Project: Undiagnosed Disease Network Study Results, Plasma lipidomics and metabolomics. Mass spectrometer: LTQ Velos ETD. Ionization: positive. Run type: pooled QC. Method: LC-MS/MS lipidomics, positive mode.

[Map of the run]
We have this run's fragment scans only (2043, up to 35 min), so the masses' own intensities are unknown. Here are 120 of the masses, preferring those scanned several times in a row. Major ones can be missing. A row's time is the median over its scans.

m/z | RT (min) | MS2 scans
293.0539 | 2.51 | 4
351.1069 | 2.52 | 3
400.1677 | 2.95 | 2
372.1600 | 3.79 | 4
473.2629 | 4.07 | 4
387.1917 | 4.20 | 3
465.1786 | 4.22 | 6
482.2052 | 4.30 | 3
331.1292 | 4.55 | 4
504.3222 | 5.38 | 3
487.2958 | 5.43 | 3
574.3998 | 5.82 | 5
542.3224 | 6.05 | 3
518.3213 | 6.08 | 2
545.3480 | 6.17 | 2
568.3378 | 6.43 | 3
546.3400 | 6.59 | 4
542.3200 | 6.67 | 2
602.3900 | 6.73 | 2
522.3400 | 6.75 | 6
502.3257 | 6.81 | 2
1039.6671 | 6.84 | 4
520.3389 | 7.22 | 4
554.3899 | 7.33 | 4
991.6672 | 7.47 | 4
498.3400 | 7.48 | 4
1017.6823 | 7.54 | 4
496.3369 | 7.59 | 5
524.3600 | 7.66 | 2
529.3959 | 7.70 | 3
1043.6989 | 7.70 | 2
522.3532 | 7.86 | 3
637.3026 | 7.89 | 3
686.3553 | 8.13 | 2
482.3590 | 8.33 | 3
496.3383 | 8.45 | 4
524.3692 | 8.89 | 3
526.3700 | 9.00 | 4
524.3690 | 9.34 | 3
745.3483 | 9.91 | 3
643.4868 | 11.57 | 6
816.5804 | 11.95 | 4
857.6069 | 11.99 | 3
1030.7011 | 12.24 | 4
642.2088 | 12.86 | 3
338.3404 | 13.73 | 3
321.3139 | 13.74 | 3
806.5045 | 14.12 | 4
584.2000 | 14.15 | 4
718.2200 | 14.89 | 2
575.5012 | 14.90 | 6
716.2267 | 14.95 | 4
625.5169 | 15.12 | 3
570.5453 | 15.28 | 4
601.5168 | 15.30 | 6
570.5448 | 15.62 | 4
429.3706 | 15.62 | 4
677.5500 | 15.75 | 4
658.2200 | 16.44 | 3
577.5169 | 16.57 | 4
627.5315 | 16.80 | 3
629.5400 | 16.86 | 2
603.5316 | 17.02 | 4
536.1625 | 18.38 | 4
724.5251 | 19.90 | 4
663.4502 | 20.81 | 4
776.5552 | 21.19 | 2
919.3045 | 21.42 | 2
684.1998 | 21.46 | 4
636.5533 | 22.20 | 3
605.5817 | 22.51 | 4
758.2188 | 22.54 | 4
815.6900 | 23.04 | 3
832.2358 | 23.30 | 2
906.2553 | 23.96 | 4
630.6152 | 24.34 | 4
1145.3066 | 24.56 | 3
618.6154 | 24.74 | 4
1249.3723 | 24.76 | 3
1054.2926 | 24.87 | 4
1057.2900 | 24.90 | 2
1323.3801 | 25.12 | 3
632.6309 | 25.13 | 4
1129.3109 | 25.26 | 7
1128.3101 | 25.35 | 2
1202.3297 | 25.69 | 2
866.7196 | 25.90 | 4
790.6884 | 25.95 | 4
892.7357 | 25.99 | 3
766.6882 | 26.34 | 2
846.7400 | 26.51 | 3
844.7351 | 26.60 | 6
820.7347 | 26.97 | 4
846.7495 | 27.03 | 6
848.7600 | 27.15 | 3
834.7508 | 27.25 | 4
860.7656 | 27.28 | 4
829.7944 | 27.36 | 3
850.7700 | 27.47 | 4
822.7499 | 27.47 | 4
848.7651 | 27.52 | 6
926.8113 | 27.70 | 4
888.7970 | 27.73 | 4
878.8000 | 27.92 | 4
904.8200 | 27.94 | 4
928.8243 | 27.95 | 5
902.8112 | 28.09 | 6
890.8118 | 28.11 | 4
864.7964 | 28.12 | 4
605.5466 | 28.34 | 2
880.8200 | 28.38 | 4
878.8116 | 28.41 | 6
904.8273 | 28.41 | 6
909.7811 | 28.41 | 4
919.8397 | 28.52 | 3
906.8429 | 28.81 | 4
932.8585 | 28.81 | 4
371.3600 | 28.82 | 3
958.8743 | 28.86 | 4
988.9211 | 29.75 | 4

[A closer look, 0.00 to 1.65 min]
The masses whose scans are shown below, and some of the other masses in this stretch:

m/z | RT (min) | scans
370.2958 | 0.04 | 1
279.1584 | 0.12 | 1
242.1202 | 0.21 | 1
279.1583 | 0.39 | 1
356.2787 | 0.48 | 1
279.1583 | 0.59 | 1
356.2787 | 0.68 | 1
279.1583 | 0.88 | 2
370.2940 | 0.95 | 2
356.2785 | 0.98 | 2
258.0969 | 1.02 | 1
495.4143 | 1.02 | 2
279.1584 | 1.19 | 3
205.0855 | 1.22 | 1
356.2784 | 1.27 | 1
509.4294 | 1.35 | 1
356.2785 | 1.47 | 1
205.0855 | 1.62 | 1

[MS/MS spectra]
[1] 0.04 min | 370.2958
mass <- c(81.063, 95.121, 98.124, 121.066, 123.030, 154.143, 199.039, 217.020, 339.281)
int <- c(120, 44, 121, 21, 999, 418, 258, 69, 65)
Tentative composition C21H40NO4+. A better scan would help confirm this. Some main peaks are unassigned, so the spectrum may be mixed.

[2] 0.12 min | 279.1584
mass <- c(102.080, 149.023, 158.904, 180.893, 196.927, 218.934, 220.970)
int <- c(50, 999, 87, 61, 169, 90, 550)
Likely formula C16H22O4 ([M+H]+, ion C16H23O4+). Confidence 0.93. Likely class: Benzene and substituted derivatives.
Peak assignments:
- 149.023 = C8H5O3+

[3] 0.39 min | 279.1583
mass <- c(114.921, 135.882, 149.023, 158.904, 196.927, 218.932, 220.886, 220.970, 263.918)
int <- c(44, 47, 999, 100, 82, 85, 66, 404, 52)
Likely formula C16H22O4 ([M+H]+, ion C16H23O4+). Confidence 0.86. Likely class: Benzene and substituted derivatives. A better scan would help confirm this.
Peak assignments:
- 149.023 = C8H5O3+

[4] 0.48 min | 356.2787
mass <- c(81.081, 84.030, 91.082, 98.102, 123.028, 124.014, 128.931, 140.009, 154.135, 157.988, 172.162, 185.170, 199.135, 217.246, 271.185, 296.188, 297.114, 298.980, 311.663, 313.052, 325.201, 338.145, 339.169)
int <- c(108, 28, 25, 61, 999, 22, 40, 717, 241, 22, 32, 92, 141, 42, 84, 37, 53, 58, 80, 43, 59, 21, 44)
Tentative composition C20H38NO4+. A better scan would help confirm this. Some main peaks are unassigned, so the spectrum may be mixed.

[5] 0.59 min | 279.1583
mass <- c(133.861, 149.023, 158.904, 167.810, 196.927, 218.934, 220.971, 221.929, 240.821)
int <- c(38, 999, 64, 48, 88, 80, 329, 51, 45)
Likely formula C16H22O4 ([M+H]+, ion C16H23O4+). Confidence 0.94. Likely class: Benzene and substituted derivatives.
Peak assignments:
- 149.023 = C8H5O3+

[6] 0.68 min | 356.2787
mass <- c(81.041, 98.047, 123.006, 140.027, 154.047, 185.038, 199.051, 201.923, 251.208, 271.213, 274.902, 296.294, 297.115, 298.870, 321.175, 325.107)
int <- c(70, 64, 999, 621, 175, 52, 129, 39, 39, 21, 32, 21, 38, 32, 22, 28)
Tentative composition C20H38NO4+. A better scan would help confirm this. Some main peaks are unassigned, so the spectrum may be mixed.

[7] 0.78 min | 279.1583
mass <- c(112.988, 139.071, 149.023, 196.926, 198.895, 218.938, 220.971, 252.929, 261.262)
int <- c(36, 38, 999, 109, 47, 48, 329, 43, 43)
Likely formula C16H22O4 ([M+H]+, ion C16H23O4+). Confidence 0.94. Likely class: Benzene and substituted derivatives.
Peak assignments:
- 149.023 = C8H5O3+

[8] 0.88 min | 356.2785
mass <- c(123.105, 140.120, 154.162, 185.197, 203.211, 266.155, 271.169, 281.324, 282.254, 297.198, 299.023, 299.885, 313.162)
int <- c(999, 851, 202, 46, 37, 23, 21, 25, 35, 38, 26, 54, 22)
Tentative composition C20H38NO4+. A better scan would help confirm this.

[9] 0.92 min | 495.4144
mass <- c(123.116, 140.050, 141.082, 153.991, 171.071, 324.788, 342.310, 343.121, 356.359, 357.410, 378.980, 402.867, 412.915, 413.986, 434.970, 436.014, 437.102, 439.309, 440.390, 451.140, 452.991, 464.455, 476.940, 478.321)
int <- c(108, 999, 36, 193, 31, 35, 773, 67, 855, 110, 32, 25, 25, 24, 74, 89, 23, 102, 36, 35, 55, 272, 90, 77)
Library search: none. Formula: undetermined. Fragments with one fitting formula: 140.050 C10H6N+, 123.116 C9H15+.

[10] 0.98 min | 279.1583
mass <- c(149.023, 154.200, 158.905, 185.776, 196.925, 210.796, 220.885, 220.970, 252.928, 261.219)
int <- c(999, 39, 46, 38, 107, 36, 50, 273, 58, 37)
Likely formula C16H22O4 ([M+H]+, ion C16H23O4+). Confidence 0.86. Likely class: Benzene and substituted derivatives. A better scan would help confirm this.
Peak assignments:
- 149.023 = C8H5O3+

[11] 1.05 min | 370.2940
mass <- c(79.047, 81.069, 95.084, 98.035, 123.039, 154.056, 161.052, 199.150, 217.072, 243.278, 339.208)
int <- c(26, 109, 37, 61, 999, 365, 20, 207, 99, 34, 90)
Tentative composition C21H40NO4+. Some main peaks are unassigned, so the spectrum may be mixed.

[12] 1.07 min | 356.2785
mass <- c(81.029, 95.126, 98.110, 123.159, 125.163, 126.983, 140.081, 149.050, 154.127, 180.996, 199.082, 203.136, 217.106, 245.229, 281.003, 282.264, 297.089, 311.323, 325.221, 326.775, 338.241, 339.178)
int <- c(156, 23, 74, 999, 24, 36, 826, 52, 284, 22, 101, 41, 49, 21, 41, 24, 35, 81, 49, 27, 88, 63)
Tentative composition C20H38NO4+. A better scan would help confirm this. Some main peaks are unassigned, so the spectrum may be mixed.

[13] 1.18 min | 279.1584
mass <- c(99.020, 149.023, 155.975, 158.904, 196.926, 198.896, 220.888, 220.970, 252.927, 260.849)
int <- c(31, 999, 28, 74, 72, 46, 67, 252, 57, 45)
Likely formula C16H22O4 ([M+H]+, ion C16H23O4+). Confidence 0.86. Likely class: Benzene and substituted derivatives. A better scan would help confirm this.
Peak assignments:
- 149.023 = C8H5O3+

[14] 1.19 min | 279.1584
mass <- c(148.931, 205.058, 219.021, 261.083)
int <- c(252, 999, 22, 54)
Tentative composition C16H23O4+. A better scan would help confirm this. Some main peaks are unassigned, so the spectrum may be mixed.

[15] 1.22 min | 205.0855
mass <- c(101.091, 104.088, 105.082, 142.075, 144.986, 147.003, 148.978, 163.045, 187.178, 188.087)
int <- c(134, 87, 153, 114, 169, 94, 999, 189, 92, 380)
Tentative composition C12H13O3+. A better scan would help confirm this. Some main peaks are unassigned, so the spectrum may be mixed.

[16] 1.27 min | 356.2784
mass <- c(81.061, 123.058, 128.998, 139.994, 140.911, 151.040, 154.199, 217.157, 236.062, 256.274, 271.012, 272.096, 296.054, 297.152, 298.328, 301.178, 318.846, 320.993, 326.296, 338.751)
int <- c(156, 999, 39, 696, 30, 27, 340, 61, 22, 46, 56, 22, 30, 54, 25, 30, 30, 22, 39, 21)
Tentative composition C20H38NO4+. A better scan would help confirm this. Some main peaks are unassigned, so the spectrum may be mixed.

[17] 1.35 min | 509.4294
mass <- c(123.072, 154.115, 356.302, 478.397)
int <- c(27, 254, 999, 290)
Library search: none. Tentative formulas, best first: C30H57N2O4+, score 0.28.

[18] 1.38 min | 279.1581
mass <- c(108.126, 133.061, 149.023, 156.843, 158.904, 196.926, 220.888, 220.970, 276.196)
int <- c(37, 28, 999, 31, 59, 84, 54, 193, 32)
Likely formula C16H22O4 ([M+H]+, ion C16H23O4+). Confidence 0.95. Likely class: Benzene and substituted derivatives.
Peak assignments:
- 149.023 = C8H5O3+

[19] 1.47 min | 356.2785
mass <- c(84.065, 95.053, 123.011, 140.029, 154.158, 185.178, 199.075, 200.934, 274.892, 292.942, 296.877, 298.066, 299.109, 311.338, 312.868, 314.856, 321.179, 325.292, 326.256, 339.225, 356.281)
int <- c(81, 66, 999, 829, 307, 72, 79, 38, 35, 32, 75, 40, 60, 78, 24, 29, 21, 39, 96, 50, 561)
Tentative composition C20H38NO4+. A better scan would help confirm this. Some main peaks are unassigned, so the spectrum may be mixed.

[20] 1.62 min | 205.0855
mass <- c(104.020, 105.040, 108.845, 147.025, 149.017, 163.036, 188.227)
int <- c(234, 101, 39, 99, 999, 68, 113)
Reads as inorganic or metal-containing ion. A better scan would help confirm this. Confidence 0.77.

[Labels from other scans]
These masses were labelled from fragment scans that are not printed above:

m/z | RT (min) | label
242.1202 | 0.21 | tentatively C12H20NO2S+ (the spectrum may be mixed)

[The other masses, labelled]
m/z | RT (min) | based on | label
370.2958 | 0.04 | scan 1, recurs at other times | tentatively C21H40NO4+ (the spectrum may be mixed) (perhaps background, or a peak's tail)
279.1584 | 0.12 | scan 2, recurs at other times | probably C16H22O4 [M+H]+ (perhaps background, or a peak's tail)
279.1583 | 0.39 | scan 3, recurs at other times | probably C16H22O4 [M+H]+ (perhaps background, or a peak's tail)
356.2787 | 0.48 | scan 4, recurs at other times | tentatively C20H38NO4+ (the spectrum may be mixed) (perhaps background, or a peak's tail)
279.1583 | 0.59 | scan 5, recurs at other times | probably C16H22O4 [M+H]+ (perhaps background, or a peak's tail)
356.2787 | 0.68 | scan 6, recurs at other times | tentatively C20H38NO4+ (the spectrum may be mixed) (perhaps background, or a peak's tail)
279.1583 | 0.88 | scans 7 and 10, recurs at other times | probably C16H22O4 [M+H]+ (perhaps background, or a peak's tail)
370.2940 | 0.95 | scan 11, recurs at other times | tentatively C21H40NO4+ (the spectrum may be mixed) (perhaps background, or a peak's tail)
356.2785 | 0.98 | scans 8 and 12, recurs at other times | tentatively C20H38NO4+ (perhaps background, or a peak's tail)
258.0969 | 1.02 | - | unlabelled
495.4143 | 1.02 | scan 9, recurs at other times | unlabelled (perhaps background, or a peak's tail)
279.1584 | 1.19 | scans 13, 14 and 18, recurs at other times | probably C16H22O4 [M+H]+ (perhaps background, or a peak's tail)
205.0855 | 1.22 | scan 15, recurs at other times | tentatively C12H13O3+ (the spectrum may be mixed) (perhaps background, or a peak's tail)
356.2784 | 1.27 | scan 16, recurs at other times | tentatively C20H38NO4+ (the spectrum may be mixed) (perhaps background, or a peak's tail)
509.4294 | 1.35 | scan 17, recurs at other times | unlabelled (perhaps background, or a peak's tail)
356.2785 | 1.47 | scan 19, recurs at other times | tentatively C20H38NO4+ (the spectrum may be mixed) (perhaps background, or a peak's tail)
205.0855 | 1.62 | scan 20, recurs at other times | probably an inorganic or metal-containing ion (perhaps background, or a peak's tail)